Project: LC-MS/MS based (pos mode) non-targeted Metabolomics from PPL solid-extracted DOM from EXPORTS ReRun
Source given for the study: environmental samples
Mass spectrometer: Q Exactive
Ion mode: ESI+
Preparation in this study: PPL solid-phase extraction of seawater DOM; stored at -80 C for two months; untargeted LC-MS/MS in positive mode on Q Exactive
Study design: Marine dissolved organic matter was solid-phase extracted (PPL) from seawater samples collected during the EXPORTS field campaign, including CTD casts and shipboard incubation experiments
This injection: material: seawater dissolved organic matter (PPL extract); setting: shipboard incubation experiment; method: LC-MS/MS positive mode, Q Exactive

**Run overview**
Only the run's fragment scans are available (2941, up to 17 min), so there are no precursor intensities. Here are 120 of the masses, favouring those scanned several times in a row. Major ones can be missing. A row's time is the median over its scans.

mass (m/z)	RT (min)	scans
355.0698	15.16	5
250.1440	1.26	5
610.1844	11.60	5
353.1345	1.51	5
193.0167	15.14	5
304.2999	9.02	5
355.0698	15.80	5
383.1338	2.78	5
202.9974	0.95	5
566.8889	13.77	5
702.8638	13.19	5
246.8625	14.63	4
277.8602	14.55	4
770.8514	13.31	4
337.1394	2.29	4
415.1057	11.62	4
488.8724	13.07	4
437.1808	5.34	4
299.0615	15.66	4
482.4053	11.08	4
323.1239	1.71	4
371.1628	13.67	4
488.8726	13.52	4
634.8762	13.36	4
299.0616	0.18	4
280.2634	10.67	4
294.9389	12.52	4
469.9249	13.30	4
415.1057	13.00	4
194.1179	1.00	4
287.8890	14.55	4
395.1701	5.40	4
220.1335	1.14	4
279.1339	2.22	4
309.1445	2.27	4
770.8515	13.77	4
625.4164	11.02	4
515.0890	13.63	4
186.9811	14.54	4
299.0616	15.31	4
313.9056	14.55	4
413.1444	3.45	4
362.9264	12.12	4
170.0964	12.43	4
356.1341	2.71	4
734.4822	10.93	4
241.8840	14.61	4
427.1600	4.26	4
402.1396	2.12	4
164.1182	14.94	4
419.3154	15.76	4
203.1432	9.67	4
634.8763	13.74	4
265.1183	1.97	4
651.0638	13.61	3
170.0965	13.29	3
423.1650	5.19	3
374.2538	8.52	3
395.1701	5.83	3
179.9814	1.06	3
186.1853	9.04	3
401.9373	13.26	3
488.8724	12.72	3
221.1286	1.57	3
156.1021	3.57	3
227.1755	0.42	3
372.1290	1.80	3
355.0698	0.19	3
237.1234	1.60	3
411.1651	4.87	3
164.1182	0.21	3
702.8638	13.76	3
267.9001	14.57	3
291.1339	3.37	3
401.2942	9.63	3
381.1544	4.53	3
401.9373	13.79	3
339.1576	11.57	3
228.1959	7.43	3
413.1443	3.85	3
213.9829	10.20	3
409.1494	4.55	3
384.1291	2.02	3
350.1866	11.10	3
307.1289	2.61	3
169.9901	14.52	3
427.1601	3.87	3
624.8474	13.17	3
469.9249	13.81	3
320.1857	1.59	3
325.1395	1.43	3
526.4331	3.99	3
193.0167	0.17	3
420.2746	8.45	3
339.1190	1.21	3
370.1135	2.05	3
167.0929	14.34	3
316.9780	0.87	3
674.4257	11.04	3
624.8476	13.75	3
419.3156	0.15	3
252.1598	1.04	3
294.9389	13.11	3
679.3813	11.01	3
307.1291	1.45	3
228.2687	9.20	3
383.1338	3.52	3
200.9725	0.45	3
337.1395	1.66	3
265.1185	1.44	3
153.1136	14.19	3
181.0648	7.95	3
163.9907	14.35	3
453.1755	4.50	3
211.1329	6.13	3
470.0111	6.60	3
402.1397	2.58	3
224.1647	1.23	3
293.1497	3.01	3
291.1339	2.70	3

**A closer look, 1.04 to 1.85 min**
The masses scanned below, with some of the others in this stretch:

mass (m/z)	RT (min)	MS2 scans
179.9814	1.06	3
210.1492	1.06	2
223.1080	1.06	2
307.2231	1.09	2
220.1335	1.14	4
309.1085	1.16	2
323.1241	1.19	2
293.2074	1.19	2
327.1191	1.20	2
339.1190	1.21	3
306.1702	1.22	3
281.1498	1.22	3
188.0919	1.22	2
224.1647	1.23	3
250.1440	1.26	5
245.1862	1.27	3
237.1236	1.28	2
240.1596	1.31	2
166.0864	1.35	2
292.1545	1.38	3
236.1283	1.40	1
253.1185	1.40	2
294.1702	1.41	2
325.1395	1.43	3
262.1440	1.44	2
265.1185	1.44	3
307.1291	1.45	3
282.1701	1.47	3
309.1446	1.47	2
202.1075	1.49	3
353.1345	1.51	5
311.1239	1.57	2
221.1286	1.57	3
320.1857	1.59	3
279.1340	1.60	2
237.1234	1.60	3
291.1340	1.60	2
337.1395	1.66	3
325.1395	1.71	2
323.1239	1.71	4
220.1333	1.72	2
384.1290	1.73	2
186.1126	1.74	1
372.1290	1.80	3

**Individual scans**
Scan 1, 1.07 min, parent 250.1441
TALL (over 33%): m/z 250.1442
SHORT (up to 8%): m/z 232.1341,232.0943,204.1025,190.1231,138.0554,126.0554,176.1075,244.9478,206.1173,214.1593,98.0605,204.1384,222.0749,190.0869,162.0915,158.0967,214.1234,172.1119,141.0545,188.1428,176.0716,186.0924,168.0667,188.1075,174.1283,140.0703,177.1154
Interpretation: Ion formula C14H20NO3+; adduct and structure open.
Assigned peaks:
  98.0605 C5H8NO+
  126.0554 C6H8NO2+
  138.0554 C7H8NO2+
  140.0703 C7H10NO2+
  141.0545 C7H9O3+
  158.0967 C11H12N+ (loss of C3H8O3)
  162.0915 C10H12NO+ (loss of C4H8O2)
  168.0667 C8H10NO3+ (loss of C6H10)
  172.1119 C12H14N+ (loss of C2H6O3)
  174.1283 C12H16N+ (loss of C2H4O3)
  176.0716 C10H10NO2+ (loss of C4H10O)
  176.1075 C11H14NO+ (loss of C3H6O2)
  177.1154 C11H15NO+•
  186.0924 C12H12NO+
  188.1075 C12H14NO+ (loss of C2H6O2)
  190.0869 C11H12NO2+ (loss of C3H8O)
  190.1231 C12H16NO+ (loss of C2H4O2)
  204.1025 C12H14NO2+ (loss of C2H6O)
  204.1384 C13H18NO+ (loss of CH2O2)
  206.1173 C12H16NO2+ (loss of C2H4O)
  214.1234 C14H16NO+ (loss of 2 H2O)
  232.1341 C14H18NO2+ (loss of H2O)
  250.1442 C14H20NO3+ (precursor)

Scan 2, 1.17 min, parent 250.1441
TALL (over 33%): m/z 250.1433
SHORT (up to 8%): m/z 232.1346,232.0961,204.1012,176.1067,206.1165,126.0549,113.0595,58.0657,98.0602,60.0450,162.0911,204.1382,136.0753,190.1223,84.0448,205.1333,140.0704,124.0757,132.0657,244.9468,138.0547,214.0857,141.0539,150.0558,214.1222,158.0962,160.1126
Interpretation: Ion formula C14H20NO3+; adduct and structure open.
Assigned peaks:
  58.0657 C3H8N+
  60.0450 C2H6NO+
  84.0448 C4H6NO+
  98.0602 C5H8NO+
  113.0595 C6H9O2+
  124.0757 C7H10NO+
  126.0549 C6H8NO2+
  132.0657 C5H10NO3+
  136.0753 C8H10NO+
  138.0547 C7H8NO2+
  140.0704 C7H10NO2+
  150.0558 C8H8NO2+
  158.0962 C11H12N+ (loss of C3H8O3)
  160.1126 C11H14N+ (loss of C3H6O3)
  162.0911 C10H12NO+ (loss of C4H8O2)
  176.1067 C11H14NO+ (loss of C3H6O2)
  190.1223 C12H16NO+ (loss of C2H4O2)
  204.1382 C13H18NO+ (loss of CH2O2)
  232.1346 C14H18NO2+ (loss of H2O)
  250.1433 C14H20NO3+ (precursor)

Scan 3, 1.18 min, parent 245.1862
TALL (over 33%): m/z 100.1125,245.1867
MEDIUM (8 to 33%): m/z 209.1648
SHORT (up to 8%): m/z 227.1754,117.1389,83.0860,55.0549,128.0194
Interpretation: C12H25N2O3+; most likely C12H24N2O3 as [M+H]+. No structure assigned.
Chance of each structure for C12H24N2O3 [M+H]+:
  6-(6-aminohexylamino)-6-oxohexanoic acid, NCCCCCCNC(=O)CCCCC(=O)O (in silico) (0.22)
  none of these (0.78)
Assigned peaks:
  55.0549 C4H7+
  83.0860 C6H11+
  100.1125 C6H14N+
  117.1389 C6H17N2+
  209.1648 C12H21N2O+ (loss of 2 H2O)
  227.1754 C12H23N2O2+ (loss of H2O)
  245.1867 C12H25N2O3+ (precursor)

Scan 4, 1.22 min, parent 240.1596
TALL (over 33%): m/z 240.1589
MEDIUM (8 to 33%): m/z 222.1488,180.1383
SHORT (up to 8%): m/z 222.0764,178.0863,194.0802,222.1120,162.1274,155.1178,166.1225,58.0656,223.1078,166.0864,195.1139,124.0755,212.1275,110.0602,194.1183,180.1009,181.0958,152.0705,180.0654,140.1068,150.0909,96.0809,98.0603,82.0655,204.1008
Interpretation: Ion formula C13H22NO3+; adduct and structure open.
Assigned peaks:
  58.0656 C3H8N+
  82.0655 C5H8N+
  96.0809 C6H10N+
  98.0603 C5H8NO+
  110.0602 C6H8NO+
  124.0755 C7H10NO+
  140.1068 C8H14NO+
  150.0909 C9H12NO+ (loss of C4H10O2)
  152.0705 C8H10NO2+ (loss of C5H12O)
  162.1274 C11H16N+ (loss of C2H6O3)
  166.0864 C9H12NO2+ (loss of C4H10O)
  166.1225 C10H16NO+ (loss of C3H6O2)
  178.0863 C10H12NO2+
  180.1383 C11H18NO+ (loss of C2H4O2)
  194.1183 C11H16NO2+ (loss of C2H6O)
  222.1488 C13H20NO2+ (loss of H2O)
  240.1589 C13H22NO3+ (precursor)

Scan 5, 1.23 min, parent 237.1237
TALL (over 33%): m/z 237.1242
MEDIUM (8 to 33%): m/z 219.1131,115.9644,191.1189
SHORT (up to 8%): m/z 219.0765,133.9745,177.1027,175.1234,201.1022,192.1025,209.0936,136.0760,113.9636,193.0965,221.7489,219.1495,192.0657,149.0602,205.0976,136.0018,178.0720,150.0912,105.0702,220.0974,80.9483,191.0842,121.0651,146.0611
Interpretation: Ion formula C12H17N2O3+; adduct and structure open.
Assigned peaks:
  105.0702 C8H9+
  121.0651 C8H9O+
  136.0760 C8H10NO+
  146.0611 C9H8NO+ (loss of C3H9NO2)
  149.0602 C9H9O2+ (loss of C3H8N2O)
  150.0912 C9H12NO+ (loss of C3H5NO2)
  175.1234 C11H15N2+ (loss of CH2O3)
  177.1027 C10H13N2O+ (loss of C2H4O2)
  191.1189 C11H15N2O+ (loss of CH2O2)
  192.0657 C10H10NO3+ (loss of C2H7N)
  192.1025 C11H14NO2+ (loss of CH3NO)
  201.1022 C12H13N2O+ (loss of 2 H2O)
  205.0976 C11H13N2O2+ (loss of CH4O)
  209.0936 C10H13N2O3+ (loss of C2H4)
  219.1131 C12H15N2O2+ (loss of H2O)
  220.0974 C12H14NO3+ (loss of NH3)
  237.1242 C12H17N2O3+ (precursor)

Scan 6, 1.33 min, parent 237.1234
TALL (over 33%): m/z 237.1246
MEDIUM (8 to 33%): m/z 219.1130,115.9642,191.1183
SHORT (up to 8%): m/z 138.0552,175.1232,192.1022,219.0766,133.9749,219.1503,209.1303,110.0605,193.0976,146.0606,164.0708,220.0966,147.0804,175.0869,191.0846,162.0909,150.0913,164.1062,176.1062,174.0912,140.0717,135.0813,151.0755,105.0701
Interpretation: Ion formula C12H17N2O3+; adduct and structure open.
Assigned peaks:
  105.0701 C8H9+
  110.0605 C6H8NO+
  135.0813 C9H11O+
  138.0552 C7H8NO2+ (loss of C5H9NO)
  140.0717 C7H10NO2+ (loss of C5H7NO)
  146.0606 C9H8NO+ (loss of C3H9NO2)
  147.0804 C10H11O+ (loss of C2H6N2O2)
  150.0913 C9H12NO+ (loss of C3H5NO2)
  151.0755 C9H11O2+ (loss of C3H6N2O)
  162.0909 C10H12NO+ (loss of C2H5NO2)
  164.0708 C9H10NO2+ (loss of C3H7NO)
  174.0912 C11H12NO+ (loss of CH5NO2)
  175.0869 C10H11N2O+ (loss of C2H6O2)
  175.1232 C11H15N2+ (loss of CH2O3)
  191.1183 C11H15N2O+ (loss of CH2O2)
  192.1022 C11H14NO2+ (loss of CH3NO)
  193.0976 C10H13N2O2+ (loss of C2H4O)
  219.1130 C12H15N2O2+ (loss of H2O)
  220.0966 C12H14NO3+ (loss of NH3)
  237.1246 C12H17N2O3+ (precursor)

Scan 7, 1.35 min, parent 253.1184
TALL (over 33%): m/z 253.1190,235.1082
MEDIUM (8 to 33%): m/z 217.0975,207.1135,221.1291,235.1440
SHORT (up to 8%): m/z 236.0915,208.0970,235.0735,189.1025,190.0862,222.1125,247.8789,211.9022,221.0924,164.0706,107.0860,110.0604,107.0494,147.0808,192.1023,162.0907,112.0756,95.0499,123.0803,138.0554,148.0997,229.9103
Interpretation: Ion formula C12H17N2O4+; adduct and structure open.
Assigned peaks:
  95.0499 C6H7O+
  107.0494 C7H7O+
  107.0860 C8H11+
  110.0604 C6H8NO+
  112.0756 C6H10NO+
  123.0803 C8H11O+
  138.0554 C7H8NO2+
  147.0808 C10H11O+
  148.0997 C9H12N2+•
  164.0706 C9H10NO2+ (loss of C3H7NO2)
  189.1025 C11H13N2O+ (loss of CH2O2 + H2O)
  190.0862 C11H12NO2+ (loss of CH5NO2)
  192.1023 C11H14NO2+ (loss of CH3NO2)
  207.1135 C11H15N2O2+ (loss of CH2O2)
  208.0970 C11H14NO3+ (loss of CH3NO)
  217.0975 C12H13N2O2+ (loss of 2 H2O)
  221.0924 C11H13N2O3+ (loss of CH4O)
  235.1082 C12H15N2O3+ (loss of H2O)
  236.0915 C12H14NO4+ (loss of NH3)
  253.1190 C12H17N2O4+ (precursor)

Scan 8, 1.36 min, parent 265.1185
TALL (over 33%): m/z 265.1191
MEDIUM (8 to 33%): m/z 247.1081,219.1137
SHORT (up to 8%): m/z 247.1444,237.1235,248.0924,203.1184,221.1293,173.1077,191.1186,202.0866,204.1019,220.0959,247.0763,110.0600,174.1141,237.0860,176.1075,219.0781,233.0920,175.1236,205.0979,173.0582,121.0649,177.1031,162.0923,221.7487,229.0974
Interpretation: Ion formula C13H17N2O4+; adduct and structure open.
Assigned peaks:
  110.0600 C6H8NO+
  121.0649 C8H9O+
  162.0923 C10H12NO+
  173.1077 C11H13N2+ (loss of C2H4O4)
  175.1236 C11H15N2+ (loss of C2H2O4)
  176.1075 C11H14NO+ (loss of C2H3NO3)
  177.1031 C10H13N2O+ (loss of C3H4O3)
  191.1186 C11H15N2O+ (loss of C2H2O3)
  202.0866 C12H12NO2+ (loss of CH5NO2)
  203.1184 C12H15N2O+ (loss of CH2O3)
  204.1019 C12H14NO2+ (loss of CH3NO2)
  205.0979 C11H13N2O2+ (loss of C2H4O2)
  219.1137 C12H15N2O2+ (loss of CH2O2)
  221.1293 C12H17N2O2+ (loss of CO2)
  229.0974 C13H13N2O2+ (loss of 2 H2O)
  233.0920 C12H13N2O3+ (loss of CH4O)
  237.1235 C12H17N2O3+ (loss of CO)
  247.1081 C13H15N2O3+ (loss of H2O)
  248.0924 C13H14NO4+ (loss of NH3)
  265.1191 C13H17N2O4+ (precursor)

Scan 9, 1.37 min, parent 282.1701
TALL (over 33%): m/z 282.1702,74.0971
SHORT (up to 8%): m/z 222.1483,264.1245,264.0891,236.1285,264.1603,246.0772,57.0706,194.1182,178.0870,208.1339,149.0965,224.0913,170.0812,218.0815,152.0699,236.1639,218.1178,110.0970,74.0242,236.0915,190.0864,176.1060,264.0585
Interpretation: Ion formula C15H24NO4+; adduct and structure open.
Assigned peaks:
  57.0706 C4H9+
  74.0242 C2H4NO2+
  74.0971 C4H12N+
  110.0970 C7H12N+
  149.0965 C10H13O+
  170.0812 C8H12NO3+
  178.0870 C10H12NO2+
  194.1182 C11H16NO2+ (loss of C4H8O2)
  208.1339 C12H18NO2+ (loss of C3H6O2)
  218.1178 C13H16NO2+
  236.1285 C13H18NO3+ (loss of C2H6O)
  264.1603 C15H22NO3+ (loss of H2O)
  282.1702 C15H24NO4+ (precursor)

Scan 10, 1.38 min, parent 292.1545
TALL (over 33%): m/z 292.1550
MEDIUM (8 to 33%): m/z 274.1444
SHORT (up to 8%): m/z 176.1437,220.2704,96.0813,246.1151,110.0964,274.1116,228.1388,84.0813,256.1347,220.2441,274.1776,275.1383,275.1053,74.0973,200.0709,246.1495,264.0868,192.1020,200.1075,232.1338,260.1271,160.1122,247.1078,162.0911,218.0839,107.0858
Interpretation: Ion formula C16H22NO4+; adduct and structure open.
Assigned peaks:
  74.0973 C4H12N+
  84.0813 C5H10N+
  96.0813 C6H10N+
  107.0858 C8H11+
  110.0964 C7H12N+
  160.1122 C11H14N+
  162.0911 C10H12NO+
  176.1437 C12H18N+
  192.1020 C11H14NO2+
  200.1075 C13H14NO+ (loss of C3H8O3)
  228.1388 C15H18NO+ (loss of CH2O2 + H2O)
  232.1338 C14H18NO2+ (loss of C2H4O2)
  246.1495 C15H20NO2+ (loss of CH2O2)
  256.1347 C16H18NO2+ (loss of 2 H2O)
  274.1444 C16H20NO3+ (loss of H2O)
  292.1550 C16H22NO4+ (precursor)

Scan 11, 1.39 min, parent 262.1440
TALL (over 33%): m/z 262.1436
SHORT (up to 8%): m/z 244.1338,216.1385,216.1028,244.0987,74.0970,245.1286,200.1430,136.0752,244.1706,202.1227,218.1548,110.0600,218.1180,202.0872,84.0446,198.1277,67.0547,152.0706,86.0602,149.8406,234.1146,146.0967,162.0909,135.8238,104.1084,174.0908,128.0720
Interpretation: Ion formula C15H20NO3+; adduct and structure open.
Assigned peaks:
  67.0547 C5H7+
  74.0970 C4H12N+
  84.0446 C4H6NO+
  86.0602 C4H8NO+
  110.0600 C6H8NO+
  128.0720 C6H10NO2+
  136.0752 C8H10NO+
  146.0967 C10H12N+
  152.0706 C8H10NO2+
  162.0909 C10H12NO+
  198.1277 C14H16N+ (loss of CH2O2 + H2O)
  200.1430 C14H18N+ (loss of CH2O3)
  202.0872 C12H12NO2+ (loss of C3H8O)
  202.1227 C13H16NO+ (loss of C2H4O2)
  216.1028 C13H14NO2+ (loss of C2H6O)
  216.1385 C14H18NO+ (loss of CH2O2)
  218.1180 C13H16NO2+ (loss of C2H4O)
  218.1548 C14H20NO+ (loss of CO2)
  244.1338 C15H18NO2+ (loss of H2O)
  262.1436 C15H20NO3+ (precursor)

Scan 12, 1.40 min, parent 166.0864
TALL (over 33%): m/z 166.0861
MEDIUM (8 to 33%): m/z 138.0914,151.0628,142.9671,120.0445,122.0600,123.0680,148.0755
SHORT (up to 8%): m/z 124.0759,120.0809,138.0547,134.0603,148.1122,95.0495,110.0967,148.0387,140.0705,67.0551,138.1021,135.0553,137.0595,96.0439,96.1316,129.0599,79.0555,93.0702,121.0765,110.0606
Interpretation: Ion formula C9H12NO2+; adduct and structure open.
Assigned peaks:
  67.0551 C5H7+ (loss of C4H5NO2)
  93.0702 C7H9+ (loss of C2H3NO2)
  95.0495 C6H7O+ (loss of C3H5NO)
  96.0439 C5H6NO+ (loss of C4H6O)
  110.0606 C6H8NO+ (loss of C3H4O)
  110.0967 C7H12N+ (loss of C2O2)
  120.0445 C7H6NO+ (loss of C2H6O)
  120.0809 C8H10N+ (loss of CH2O2)
  122.0600 C7H8NO+ (loss of C2H4O)
  123.0680 C7H9NO+•
  124.0759 C7H10NO+ (loss of C2H2O)
  134.0603 C8H8NO+ (loss of CH4O)
  137.0595 C8H9O2+ (loss of CH3N)
  138.0547 C7H8NO2+ (loss of C2H4)
  138.0914 C8H12NO+ (loss of CO)
  140.0705 C7H10NO2+ (loss of C2H2)
  148.0755 C9H10NO+ (loss of H2O)
  151.0628 C8H9NO2+•
  166.0861 C9H12NO2+ (precursor)

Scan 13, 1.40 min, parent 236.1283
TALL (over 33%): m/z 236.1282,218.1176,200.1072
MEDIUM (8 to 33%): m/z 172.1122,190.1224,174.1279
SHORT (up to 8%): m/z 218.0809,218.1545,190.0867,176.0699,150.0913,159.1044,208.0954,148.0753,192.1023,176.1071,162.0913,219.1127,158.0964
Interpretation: C13H18NO3+; most likely C13H17NO3 as [M+H]+. No structure assigned.
Chance of each structure for C13H17NO3 [M+H]+:
  Virosine B, O=C1C=C2CC3C(O)CC2(O1)C1CCCCN31 (0.08)
  O=C1C=C2CC(O)C3CC2(O1)C1CCCCN31 (0.04)
  none of these (0.88)
Assigned peaks:
  148.0753 C9H10NO+ (loss of C4H8O2)
  150.0913 C9H12NO+ (loss of C4H6O2)
  158.0964 C11H12N+ (loss of C2H6O3)
  162.0913 C10H12NO+ (loss of C3H6O2)
  172.1122 C12H14N+ (loss of CH2O2 + H2O)
  174.1279 C12H16N+ (loss of CH2O3)
  176.1071 C11H14NO+ (loss of C2H4O2)
  190.0867 C11H12NO2+ (loss of C2H6O)
  190.1224 C12H16NO+ (loss of CH2O2)
  192.1023 C11H14NO2+ (loss of C2H4O)
  200.1072 C13H14NO+ (loss of 2 H2O)
  218.1176 C13H16NO2+ (loss of H2O)
  236.1282 C13H18NO3+ (precursor)

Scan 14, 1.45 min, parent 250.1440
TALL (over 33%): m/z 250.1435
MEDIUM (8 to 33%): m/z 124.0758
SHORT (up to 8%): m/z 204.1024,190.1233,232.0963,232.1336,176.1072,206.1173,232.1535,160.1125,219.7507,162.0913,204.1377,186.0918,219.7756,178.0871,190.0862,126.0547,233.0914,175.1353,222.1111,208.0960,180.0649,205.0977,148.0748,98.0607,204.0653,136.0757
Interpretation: Ion formula C14H20NO3+; adduct and structure open.
Assigned peaks:
  98.0607 C5H8NO+
  124.0758 C7H10NO+
  126.0547 C6H8NO2+
  136.0757 C8H10NO+
  160.1125 C11H14N+ (loss of C3H6O3)
  162.0913 C10H12NO+ (loss of C4H8O2)
  175.1353 C12H17N+•
  176.1072 C11H14NO+ (loss of C3H6O2)
  178.0871 C10H12NO2+ (loss of C4H8O)
  186.0918 C12H12NO+
  190.0862 C11H12NO2+ (loss of C3H8O)
  190.1233 C12H16NO+ (loss of C2H4O2)
  204.1024 C12H14NO2+ (loss of C2H6O)
  206.1173 C12H16NO2+ (loss of C2H4O)
  232.1336 C14H18NO2+ (loss of H2O)
  250.1435 C14H20NO3+ (precursor)

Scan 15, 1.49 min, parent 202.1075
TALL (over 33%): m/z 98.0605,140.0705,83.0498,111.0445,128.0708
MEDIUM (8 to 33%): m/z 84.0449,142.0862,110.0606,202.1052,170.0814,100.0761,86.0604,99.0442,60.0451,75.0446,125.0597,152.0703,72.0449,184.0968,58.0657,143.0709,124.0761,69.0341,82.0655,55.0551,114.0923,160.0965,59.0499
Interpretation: Ion formula C9H16NO4+; adduct and structure open.
Assigned peaks:
  55.0551 C4H7+
  58.0657 C3H8N+
  59.0499 C3H7O+
  60.0451 C2H6NO+
  69.0341 C4H5O+
  72.0449 C3H6NO+
  75.0446 C3H7O2+
  82.0655 C5H8N+
  83.0498 C5H7O+
  84.0449 C4H6NO+
  86.0604 C4H8NO+
  98.0605 C5H8NO+
  99.0442 C5H7O2+
  100.0761 C5H10NO+
  110.0606 C6H8NO+ (loss of C3H8O3)
  111.0445 C6H7O2+ (loss of C3H9NO2)
  114.0923 C6H12NO+ (loss of C3H4O3)
  124.0761 C7H10NO+ (loss of C2H6O3)
  125.0597 C7H9O2+ (loss of C2H7NO2)
  128.0708 C6H10NO2+ (loss of C3H6O2)
  140.0705 C7H10NO2+ (loss of C2H6O2)
  142.0862 C7H12NO2+ (loss of C2H4O2)
  143.0709 C7H11O3+ (loss of C2H5NO)
  152.0703 C8H10NO2+
  160.0965 C7H14NO3+ (loss of C2H2O)
  170.0814 C8H12NO3+ (loss of CH4O)
  184.0968 C9H14NO3+ (loss of H2O)

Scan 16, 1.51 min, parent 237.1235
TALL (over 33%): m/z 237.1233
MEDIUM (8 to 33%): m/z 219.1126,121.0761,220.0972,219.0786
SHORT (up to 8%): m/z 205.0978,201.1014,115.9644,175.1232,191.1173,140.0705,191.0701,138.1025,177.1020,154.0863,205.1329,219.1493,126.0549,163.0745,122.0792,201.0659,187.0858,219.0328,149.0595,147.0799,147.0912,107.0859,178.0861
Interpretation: Ion formula C12H17N2O3+; adduct and structure open.
Assigned peaks:
  107.0859 C8H11+
  121.0761 C7H9N2+
  126.0549 C6H8NO2+
  140.0705 C7H10NO2+ (loss of C5H7NO)
  147.0799 C10H11O+ (loss of C2H6N2O2)
  147.0912 C9H11N2+ (loss of C3H6O3)
  149.0595 C9H9O2+ (loss of C3H8N2O)
  154.0863 C8H12NO2+ (loss of C4H5NO)
  175.1232 C11H15N2+ (loss of CH2O3)
  177.1020 C10H13N2O+ (loss of C2H4O2)
  178.0861 C10H12NO2+ (loss of C2H5NO)
  191.0701 C11H11O3+ (loss of CH6N2)
  205.0978 C11H13N2O2+ (loss of CH4O)
  219.1126 C12H15N2O2+ (loss of H2O)
  220.0972 C12H14NO3+ (loss of NH3)
  237.1233 C12H17N2O3+ (precursor)

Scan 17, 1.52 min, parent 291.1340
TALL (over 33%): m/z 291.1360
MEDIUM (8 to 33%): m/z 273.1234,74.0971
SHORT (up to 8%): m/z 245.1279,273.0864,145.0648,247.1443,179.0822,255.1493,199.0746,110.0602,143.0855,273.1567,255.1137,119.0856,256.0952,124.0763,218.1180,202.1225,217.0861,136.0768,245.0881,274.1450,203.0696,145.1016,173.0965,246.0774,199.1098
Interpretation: Ion formula C15H19N2O4+; adduct and structure open.
Assigned peaks:
  74.0971 C4H12N+
  110.0602 C6H8NO+
  119.0856 C9H11+
  124.0763 C7H10NO+
  136.0768 C8H10NO+
  143.0855 C11H11+
  145.0648 C10H9O+
  145.1016 C11H13+
  173.0965 C12H13O+
  179.0822 C9H11N2O2+
  202.1225 C13H16NO+ (loss of C2H3NO3)
  217.0861 C13H13O3+ (loss of C2H6N2O)
  218.1180 C13H16NO2+ (loss of C2H3NO2)
  246.0774 C13H12NO4+ (loss of C2H7N)
  247.1443 C14H19N2O2+ (loss of CO2)
  255.1137 C15H15N2O2+ (loss of 2 H2O)
  273.1234 C15H17N2O3+ (loss of H2O)
  291.1360 C15H19N2O4+ (precursor)

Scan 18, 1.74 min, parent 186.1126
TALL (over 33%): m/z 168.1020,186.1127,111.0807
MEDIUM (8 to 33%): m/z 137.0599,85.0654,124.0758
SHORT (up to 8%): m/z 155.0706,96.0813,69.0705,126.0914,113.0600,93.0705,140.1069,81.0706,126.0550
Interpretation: Ion formula C9H16NO3+; adduct and structure open.
Assigned peaks:
  69.0705 C5H9+
  81.0706 C6H9+
  85.0654 C5H9O+
  93.0705 C7H9+ (loss of C2H7NO3)
  96.0813 C6H10N+ (loss of C3H6O3)
  111.0807 C7H11O+ (loss of C2H5NO2)
  113.0600 C6H9O2+ (loss of C3H7NO)
  124.0758 C7H10NO+ (loss of C2H6O2)
  126.0550 C6H8NO2+ (loss of C3H8O)
  126.0914 C7H12NO+ (loss of C2H4O2)
  137.0599 C8H9O2+
  140.1069 C8H14NO+ (loss of CH2O2)
  155.0706 C8H11O3+ (loss of CH5N)
  168.1020 C9H14NO2+ (loss of H2O)
  186.1127 C9H16NO3+ (precursor)

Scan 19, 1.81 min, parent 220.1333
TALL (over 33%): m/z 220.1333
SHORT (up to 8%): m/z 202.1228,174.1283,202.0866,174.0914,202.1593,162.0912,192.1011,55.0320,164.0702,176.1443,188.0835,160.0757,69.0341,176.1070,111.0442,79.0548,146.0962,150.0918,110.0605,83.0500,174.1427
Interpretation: Ion formula C13H18NO2+; adduct and structure open.
Assigned peaks:
  69.0341 C4H5O+
  79.0548 C6H7+
  83.0500 C5H7O+
  110.0605 C6H8NO+
  111.0442 C6H7O2+
  146.0962 C10H12N+ (loss of C3H6O2)
  150.0918 C9H12NO+ (loss of C4H6O)
  160.0757 C10H10NO+ (loss of C3H8O)
  162.0912 C10H12NO+ (loss of C3H6O)
  164.0702 C9H10NO2+ (loss of C4H8)
  174.0914 C11H12NO+ (loss of C2H6O)
  174.1283 C12H16N+ (loss of CH2O2)
  176.1070 C11H14NO+ (loss of C2H4O)
  176.1443 C12H18N+ (loss of CO2)
  188.0835 C12H12O2+•
  202.1228 C13H16NO+ (loss of H2O)
  220.1333 C13H18NO2+ (precursor)

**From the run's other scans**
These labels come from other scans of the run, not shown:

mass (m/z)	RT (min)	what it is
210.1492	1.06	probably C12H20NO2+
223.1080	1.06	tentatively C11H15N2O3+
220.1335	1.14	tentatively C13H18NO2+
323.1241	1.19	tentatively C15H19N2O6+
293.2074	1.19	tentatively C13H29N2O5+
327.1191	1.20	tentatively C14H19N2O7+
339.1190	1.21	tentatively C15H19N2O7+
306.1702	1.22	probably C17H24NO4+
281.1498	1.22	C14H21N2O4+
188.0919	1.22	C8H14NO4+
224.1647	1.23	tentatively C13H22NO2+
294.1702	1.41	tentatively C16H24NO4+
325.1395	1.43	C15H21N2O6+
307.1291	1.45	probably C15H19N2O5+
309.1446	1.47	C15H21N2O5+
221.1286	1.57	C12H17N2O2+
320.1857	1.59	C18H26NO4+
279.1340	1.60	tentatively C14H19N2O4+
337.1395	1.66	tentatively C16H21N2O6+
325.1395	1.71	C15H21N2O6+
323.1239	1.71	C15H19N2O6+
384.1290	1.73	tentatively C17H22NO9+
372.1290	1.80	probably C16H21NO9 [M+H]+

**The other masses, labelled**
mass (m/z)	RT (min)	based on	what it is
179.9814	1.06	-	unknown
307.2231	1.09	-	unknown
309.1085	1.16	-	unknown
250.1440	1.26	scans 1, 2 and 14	C14H20NO3+
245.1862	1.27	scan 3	probably C12H24N2O3 [M+H]+
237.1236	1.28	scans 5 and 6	C12H17N2O3+
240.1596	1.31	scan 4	C13H22NO3+
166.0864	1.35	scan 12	C9H12NO2+
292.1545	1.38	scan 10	C16H22NO4+
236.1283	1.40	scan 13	probably C13H17NO3 [M+H]+
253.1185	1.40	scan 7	C12H17N2O4+
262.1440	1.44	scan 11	C15H20NO3+
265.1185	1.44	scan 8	C13H17N2O4+
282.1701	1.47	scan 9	C15H24NO4+
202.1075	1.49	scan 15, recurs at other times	C9H16NO4+ (perhaps background, or a peak's tail)
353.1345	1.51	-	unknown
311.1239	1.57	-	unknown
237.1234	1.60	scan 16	C12H17N2O3+
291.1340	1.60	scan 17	C15H19N2O4+
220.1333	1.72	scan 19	C13H18NO2+
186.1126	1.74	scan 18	C9H16NO3+